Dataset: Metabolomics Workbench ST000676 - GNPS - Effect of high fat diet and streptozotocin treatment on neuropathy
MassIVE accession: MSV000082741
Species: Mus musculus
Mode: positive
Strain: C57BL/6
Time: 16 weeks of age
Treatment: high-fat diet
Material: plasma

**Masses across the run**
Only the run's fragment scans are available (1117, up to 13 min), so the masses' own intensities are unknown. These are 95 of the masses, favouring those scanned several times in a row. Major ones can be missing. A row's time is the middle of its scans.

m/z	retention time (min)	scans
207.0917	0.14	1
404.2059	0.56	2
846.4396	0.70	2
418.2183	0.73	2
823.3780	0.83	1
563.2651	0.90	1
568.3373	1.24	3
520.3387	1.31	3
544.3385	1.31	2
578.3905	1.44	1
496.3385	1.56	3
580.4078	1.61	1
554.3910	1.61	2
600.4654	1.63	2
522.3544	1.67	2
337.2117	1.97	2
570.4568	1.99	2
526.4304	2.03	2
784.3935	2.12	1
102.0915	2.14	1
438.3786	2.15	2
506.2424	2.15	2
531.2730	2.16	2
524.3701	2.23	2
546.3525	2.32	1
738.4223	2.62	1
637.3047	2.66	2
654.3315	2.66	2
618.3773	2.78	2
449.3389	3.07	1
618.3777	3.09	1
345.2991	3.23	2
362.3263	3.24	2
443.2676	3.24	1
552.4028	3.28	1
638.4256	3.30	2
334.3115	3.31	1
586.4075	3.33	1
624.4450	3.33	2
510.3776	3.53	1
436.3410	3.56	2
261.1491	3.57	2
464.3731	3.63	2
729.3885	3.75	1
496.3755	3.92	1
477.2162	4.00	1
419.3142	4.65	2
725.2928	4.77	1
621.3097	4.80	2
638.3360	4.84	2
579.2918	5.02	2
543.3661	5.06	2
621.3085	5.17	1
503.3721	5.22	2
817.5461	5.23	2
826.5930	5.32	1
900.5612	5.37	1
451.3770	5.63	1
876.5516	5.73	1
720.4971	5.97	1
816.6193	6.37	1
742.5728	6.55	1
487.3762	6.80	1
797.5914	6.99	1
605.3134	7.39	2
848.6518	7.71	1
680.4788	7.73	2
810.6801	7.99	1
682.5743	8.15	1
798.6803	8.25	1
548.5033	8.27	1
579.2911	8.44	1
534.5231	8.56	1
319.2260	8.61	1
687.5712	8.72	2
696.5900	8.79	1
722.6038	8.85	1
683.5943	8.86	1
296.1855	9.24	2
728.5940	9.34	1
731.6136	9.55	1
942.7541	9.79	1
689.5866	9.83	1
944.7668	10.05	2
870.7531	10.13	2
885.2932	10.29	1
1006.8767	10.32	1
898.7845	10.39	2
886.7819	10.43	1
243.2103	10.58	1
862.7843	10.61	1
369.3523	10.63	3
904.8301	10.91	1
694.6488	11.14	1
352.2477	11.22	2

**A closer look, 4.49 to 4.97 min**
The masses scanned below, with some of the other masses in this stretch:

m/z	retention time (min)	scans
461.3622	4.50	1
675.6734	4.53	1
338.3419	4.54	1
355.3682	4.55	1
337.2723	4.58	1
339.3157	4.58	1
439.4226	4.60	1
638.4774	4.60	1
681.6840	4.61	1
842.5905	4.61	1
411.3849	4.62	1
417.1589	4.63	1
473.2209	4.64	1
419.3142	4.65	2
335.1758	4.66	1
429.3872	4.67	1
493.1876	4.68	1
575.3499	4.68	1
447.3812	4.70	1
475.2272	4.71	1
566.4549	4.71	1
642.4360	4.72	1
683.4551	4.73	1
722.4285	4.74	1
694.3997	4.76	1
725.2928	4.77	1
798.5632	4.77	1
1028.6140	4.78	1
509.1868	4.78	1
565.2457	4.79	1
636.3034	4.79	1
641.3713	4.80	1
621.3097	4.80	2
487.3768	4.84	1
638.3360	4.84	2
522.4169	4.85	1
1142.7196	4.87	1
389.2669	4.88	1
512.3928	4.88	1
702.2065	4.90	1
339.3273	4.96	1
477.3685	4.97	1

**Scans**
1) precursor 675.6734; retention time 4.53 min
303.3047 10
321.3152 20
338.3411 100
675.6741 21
Composition C44H87N2O2+; not identified further. (p = 0.98). Likely class: Fatty Acyls.
Peak formulas, by exact mass:
- 303.3047 = C22H39+
- 321.3152 = C22H41O+
- 338.3411 = C22H44NO+
- 675.6741 = C44H87N2O2+ (precursor)

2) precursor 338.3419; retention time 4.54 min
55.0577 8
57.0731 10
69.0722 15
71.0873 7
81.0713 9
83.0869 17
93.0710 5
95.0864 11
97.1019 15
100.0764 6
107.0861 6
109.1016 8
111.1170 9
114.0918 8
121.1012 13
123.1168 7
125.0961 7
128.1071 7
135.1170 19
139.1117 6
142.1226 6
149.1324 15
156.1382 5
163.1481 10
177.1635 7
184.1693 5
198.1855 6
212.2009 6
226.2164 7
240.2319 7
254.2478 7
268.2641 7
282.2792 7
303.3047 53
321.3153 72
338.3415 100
A weak lead: FA 22:1 amide, C22H43NO, [M+H]+. (p = 0.51).
Peak formulas, by exact mass:
- 93.0710 = C7H9+
- 95.0864 = C7H11+
- 97.1019 = C7H13+
- 100.0764 = C5H10NO+
- 107.0861 = C8H11+
- 109.1016 = C8H13+
- 111.1170 = C8H15+
- 114.0918 = C6H12NO+
- 121.1012 = C9H13+
- 123.1168 = C9H15+
- 125.0961 = C8H13O+
- 128.1071 = C7H14NO+
- 135.1170 = C10H15+
- 139.1117 = C9H15O+
- 142.1226 = C8H16NO+
- 149.1324 = C11H17+
- 156.1382 = C9H18NO+
- 163.1481 = C12H19+
- 177.1635 = C13H21+
- 184.1693 = C11H22NO+
- 198.1855 = C12H24NO+
- 212.2009 = C13H26NO+
- 226.2164 = C14H28NO+
- 240.2319 = C15H30NO+ (loss of C7H14)
- 254.2478 = C16H32NO+ (loss of C6H12)
- 268.2641 = C17H34NO+ (loss of C5H10)
- 282.2792 = C18H36NO+ (loss of C4H8)
- 303.3047 = C22H39+ (loss of H2O + NH3)
- 321.3153 = C22H41O+ (loss of NH3)
- 338.3415 = C22H44NO+ (precursor)

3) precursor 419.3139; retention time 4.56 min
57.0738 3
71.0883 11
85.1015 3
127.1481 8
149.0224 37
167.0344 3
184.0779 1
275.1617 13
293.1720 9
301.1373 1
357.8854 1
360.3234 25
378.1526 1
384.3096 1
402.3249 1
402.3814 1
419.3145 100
Composition C26H43O4+; not identified further. A better scan would help confirm this.

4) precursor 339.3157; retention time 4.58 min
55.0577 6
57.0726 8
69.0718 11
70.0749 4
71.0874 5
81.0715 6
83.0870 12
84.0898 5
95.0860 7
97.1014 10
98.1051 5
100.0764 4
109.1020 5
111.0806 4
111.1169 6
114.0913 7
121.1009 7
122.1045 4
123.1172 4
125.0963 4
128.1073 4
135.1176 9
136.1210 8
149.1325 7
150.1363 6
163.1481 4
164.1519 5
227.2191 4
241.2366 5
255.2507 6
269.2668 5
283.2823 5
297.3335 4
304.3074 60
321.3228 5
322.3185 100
Fragments with one fitting formula: 135.1176 C10H15+, 121.1009 C9H13+, 111.1169 C8H15+, 97.1014 C7H13+, 95.0860 C7H11+.

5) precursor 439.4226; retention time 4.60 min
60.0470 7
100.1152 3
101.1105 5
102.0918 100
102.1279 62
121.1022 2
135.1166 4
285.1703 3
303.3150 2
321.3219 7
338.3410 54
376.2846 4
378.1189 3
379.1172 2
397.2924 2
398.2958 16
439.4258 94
Fragments with one fitting formula: 102.1279 C6H16N+. Formula candidates: C27H55N2O2+, score 0.22.

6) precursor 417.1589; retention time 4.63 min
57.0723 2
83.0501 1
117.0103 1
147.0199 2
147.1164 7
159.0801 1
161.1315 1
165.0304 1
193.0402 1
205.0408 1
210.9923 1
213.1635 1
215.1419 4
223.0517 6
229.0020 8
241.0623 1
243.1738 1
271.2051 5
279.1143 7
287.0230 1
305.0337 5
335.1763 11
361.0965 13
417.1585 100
C19H31O6P2+; most likely C19H30O6P2 as [M+H]+. No structure assigned. (p = 0.87).
Structure candidates for C19H30O6P2 [M+H]+, most likely first:
- 0.49 CC(C)(C)c1ccc(OP2OCC3(COP(O)OC3)CO2)c(C(C)(C)C)c1
- 0.51 something else
Peak formulas, by exact mass:
- 83.0501 = C5H7O+
- 147.0199 = C5H8O3P+
- 147.1164 = C11H15+
- 159.0801 = C11H11O+
- 161.1315 = C12H17+
- 210.9923 = C5H9O5P2+
- 213.1635 = C16H21+
- 215.1419 = C15H19O+
- 223.0517 = C11H12O3P+
- 229.0020 = C5H11O6P2+
- 243.1738 = C17H23O+
- 279.1143 = C15H20O3P+
- 305.0337 = C11H15O6P2+
- 335.1763 = C19H28O3P+ (loss of H3O3P)
- 361.0965 = C15H23O6P2+ (loss of C4H8)
- 417.1585 = C19H31O6P2+ (precursor)

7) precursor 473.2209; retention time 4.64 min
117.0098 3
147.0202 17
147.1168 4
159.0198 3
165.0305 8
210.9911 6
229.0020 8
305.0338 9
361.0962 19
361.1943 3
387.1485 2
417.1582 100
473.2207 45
Mass differences fit C4H8 to 417.1582. Formula candidates: C23H39O6P2+, score 0.19.

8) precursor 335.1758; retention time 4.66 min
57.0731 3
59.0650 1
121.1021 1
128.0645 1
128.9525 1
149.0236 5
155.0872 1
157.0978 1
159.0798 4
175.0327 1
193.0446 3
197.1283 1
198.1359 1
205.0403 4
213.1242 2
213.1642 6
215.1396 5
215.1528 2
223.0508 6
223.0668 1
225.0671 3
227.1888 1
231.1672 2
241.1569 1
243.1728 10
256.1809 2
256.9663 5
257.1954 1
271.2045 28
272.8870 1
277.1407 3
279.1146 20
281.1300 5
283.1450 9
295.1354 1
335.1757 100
Mass differences fit C4H8 to 279.1146. Fragments with one fitting formula: 121.1021 C9H13+. Formula candidates: C19H28O3P+, score 0.13.

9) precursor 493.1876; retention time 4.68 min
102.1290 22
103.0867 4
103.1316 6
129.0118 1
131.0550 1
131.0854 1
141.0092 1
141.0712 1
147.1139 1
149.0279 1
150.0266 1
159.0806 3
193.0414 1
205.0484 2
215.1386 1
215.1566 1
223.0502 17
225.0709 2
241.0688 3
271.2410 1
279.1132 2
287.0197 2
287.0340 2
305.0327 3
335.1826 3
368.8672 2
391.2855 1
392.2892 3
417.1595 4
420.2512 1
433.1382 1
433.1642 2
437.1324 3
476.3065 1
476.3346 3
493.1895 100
Fragments with one fitting formula: 131.0854 C10H11+, 103.0867 C4H11N2O+, 102.1290 C6H16N+.

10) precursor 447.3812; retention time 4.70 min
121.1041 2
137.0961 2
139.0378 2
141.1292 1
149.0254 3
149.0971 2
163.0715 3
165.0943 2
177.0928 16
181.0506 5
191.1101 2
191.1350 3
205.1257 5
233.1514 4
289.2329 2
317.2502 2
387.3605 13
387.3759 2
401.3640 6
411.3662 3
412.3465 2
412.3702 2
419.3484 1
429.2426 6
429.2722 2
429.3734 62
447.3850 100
Mass differences fit H2O to 429.3734, C2H4O2 to 387.3605. Formula candidates: C29H51O3+, score 0.94. Assuming C29H51O3+: fragments: 429.3734 C29H49O2+, 387.3605 C27H47O+.

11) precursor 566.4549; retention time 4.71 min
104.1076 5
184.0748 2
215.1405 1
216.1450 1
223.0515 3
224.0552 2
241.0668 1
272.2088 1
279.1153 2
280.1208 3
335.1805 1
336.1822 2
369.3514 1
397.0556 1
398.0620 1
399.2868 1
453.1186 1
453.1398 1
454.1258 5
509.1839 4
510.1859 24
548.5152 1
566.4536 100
Ion formula probably C30H65NO6P+.

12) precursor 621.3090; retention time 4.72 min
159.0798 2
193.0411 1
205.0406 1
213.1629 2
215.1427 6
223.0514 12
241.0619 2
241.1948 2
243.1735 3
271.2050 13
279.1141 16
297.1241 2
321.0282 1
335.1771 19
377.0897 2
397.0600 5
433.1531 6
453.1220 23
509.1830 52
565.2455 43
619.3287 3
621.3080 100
C33H51O7P2+; most likely C33H50O7P2 as [M+H]+. No structure assigned. (p = 0.95). Likely class: Benzene and substituted derivatives.
Peak formulas, by exact mass:
- 215.1427 = C15H19O+
- 223.0514 = C11H12O3P+
- 241.1948 = C18H25+
- 243.1735 = C17H23O+
- 271.2050 = C19H27O+
- 297.1241 = C15H22O4P+
- 397.0600 = C17H19O7P2+
- 433.1531 = C19H31O7P2+
- 453.1220 = C21H27O7P2+
- 509.1830 = C25H35O7P2+
- 565.2455 = C29H43O7P2+ (loss of C4H8)
- 621.3080 = C33H51O7P2+ (precursor)

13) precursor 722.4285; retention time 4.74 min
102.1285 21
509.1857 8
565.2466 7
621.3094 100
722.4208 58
Fragments with one fitting formula: 102.1285 C6H16N+. Formula candidates: C35H64NO14+, score 0.16.

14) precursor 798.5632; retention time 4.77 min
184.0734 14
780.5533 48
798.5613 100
C44H81NO9P+; most likely C44H80NO9P as [M+H]+. No structure assigned. (p = 0.73). Likely class: Glycerophospholipids.
Peak formulas, by exact mass:
- 184.0734 = C5H15NO4P+
- 780.5533 = C44H79NO8P+ (loss of H2O)
- 798.5613 = C44H81NO9P+ (precursor)

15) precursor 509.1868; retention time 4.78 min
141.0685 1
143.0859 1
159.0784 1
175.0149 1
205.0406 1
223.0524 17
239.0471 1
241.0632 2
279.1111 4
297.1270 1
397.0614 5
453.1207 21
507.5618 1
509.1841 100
Reads as metal adduct ion. (p = 0.66)

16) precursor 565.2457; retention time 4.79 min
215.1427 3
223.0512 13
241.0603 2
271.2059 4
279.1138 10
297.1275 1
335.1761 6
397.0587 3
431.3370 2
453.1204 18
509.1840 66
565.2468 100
Ion formula probably C29H43O7P2+. (p = 0.58).
Peak formulas, by exact mass:
- 215.1427 = C15H19O+
- 271.2059 = C19H27O+
- 397.0587 = C17H19O7P2+
- 453.1204 = C21H27O7P2+
- 509.1840 = C25H35O7P2+ (loss of C4H8)
- 565.2468 = C29H43O7P2+ (precursor)

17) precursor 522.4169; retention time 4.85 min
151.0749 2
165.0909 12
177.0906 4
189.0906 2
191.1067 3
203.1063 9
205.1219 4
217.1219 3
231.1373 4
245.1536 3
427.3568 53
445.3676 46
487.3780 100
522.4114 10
C31H56NO5+; most likely C31H52O5 as [M+NH4]+. No structure assigned. (p = 0.90). Likely class: Prenol lipids.
Peak formulas, by exact mass:
- 165.0909 = C10H13O2+
- 177.0906 = C11H13O2+
- 203.1063 = C13H15O2+
- 231.1373 = C15H19O2+
- 427.3568 = C29H47O2+
- 445.3676 = C29H49O3+ (loss of C2H7NO2)
- 487.3780 = C31H51O4+ (loss of H2O + NH3)
- 522.4114 = C31H56NO5+ (precursor)

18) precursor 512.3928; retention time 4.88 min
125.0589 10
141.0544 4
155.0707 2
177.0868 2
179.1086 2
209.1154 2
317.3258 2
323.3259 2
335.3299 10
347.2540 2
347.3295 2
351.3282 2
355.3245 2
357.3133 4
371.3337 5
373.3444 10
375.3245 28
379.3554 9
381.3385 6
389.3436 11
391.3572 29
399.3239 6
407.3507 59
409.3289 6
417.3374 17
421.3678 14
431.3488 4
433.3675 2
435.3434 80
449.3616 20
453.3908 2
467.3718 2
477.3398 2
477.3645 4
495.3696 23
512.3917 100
C29H54NO6+; most likely C29H50O6 as [M+NH4]+. No structure assigned. (p = 0.95).
Peak formulas, by exact mass:
- 125.0589 = C7H9O2+
- 141.0544 = C7H9O3+
- 335.3299 = C23H43O+
- 371.3337 = C26H43O+
- 373.3444 = C26H45O+
- 375.3245 = C25H43O2+
- 379.3554 = C25H47O2+
- 381.3385 = C24H45O3+
- 389.3436 = C26H45O2+
- 391.3572 = C26H47O2+
- 399.3239 = C27H43O2+
- 407.3507 = C26H47O3+
- 409.3289 = C25H45O4+
- 417.3374 = C27H45O3+
- 421.3678 = C27H49O3+ (loss of C2H5NO3)
- 449.3616 = C28H49O4+ (loss of CH5NO2)
- 495.3696 = C29H51O6+ (loss of NH3)
- 512.3917 = C29H54NO6+ (precursor)

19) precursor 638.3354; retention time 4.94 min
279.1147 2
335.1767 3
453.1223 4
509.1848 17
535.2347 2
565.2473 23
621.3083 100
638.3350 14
This mass peaks at the same time as that of scan 12, and the two masses fit one molecule, C33H50O7P2, as [M+H]+ there and [M+NH4]+ here. So this ion is probably C33H54NO7P2+.
Structure candidates for C33H50O7P2 [M+NH4]+, most likely first:
- 0.39 CC(C)(C)c1ccc(OP2OCC3(CO2)COP(=O)(Oc2ccc(C(C)(C)C)cc2C(C)(C)C)OC3)c(C(C)(C)C)c1
- 0.61 something else
Peak formulas, by exact mass:
- 453.1223 = C21H27O7P2+
- 509.1848 = C25H35O7P2+
- 565.2473 = C29H43O7P2+ (loss of C4H11N)
- 621.3083 = C33H51O7P2+ (loss of NH3)
- 638.3350 = C33H54NO7P2+ (precursor)

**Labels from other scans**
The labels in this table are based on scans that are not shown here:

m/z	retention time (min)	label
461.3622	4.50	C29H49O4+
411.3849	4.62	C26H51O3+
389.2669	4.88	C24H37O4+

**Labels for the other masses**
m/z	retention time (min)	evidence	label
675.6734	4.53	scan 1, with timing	probably [2M+H]+ of the molecule that gives 338.3419 (tentatively FA 22:1 amide), usually a lab contaminant
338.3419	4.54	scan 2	tentatively FA 22:1 amide, C22H43NO [M+H]+, usually a lab contaminant
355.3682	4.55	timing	probably [M+NH4]+ of the molecule that gives 338.3419 (tentatively FA 22:1 amide), usually a lab contaminant
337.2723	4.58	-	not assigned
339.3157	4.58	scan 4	not assigned
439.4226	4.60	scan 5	not assigned
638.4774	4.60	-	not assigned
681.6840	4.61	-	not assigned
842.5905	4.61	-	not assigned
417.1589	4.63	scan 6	probably C19H30O6P2 [M+H]+
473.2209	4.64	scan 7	not assigned
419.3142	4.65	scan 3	probably C26H43O4+
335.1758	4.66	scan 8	not assigned
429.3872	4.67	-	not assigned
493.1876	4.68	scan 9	not assigned
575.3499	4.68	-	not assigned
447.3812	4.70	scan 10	not assigned
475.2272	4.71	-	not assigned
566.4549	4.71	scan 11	tentatively C30H65NO6P+
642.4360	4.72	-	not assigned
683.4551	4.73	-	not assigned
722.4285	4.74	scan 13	not assigned
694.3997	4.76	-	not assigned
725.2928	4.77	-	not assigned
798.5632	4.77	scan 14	probably C44H80NO9P [M+H]+
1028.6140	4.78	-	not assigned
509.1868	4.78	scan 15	probably a metal adduct ion
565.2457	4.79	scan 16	tentatively C29H43O7P2+
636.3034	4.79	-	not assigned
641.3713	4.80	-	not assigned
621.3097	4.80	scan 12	probably C33H50O7P2 [M+H]+
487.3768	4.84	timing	probably [M+H-H2O]+ of the molecule that gives 522.4169 (C31H52O5)
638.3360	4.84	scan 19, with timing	probably [M+NH4]+ of the molecule that gives 621.3097 (C33H50O7P2)
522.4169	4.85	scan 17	probably C31H52O5 [M+NH4]+
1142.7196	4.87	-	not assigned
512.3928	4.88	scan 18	probably C29H50O6 [M+NH4]+
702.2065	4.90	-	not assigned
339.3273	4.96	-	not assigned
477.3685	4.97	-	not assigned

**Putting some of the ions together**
- At 4.54 min, 3 masses probably come from one molecule, tentatively FA 22:1 amide (C22H43NO), usually a lab contaminant: 338.3419 [M+H]+, 355.3682 [M+NH4]+ and 675.6734 [2M+H]+.
- At 4.80 min, 2 masses probably come from one molecule, C33H50O7P2: 621.3097 [M+H]+ and 638.3360 [M+NH4]+.
- At 4.85 min, 2 masses probably come from one molecule, C31H52O5: 522.4169 [M+NH4]+ and 487.3768 [M+H-H2O]+.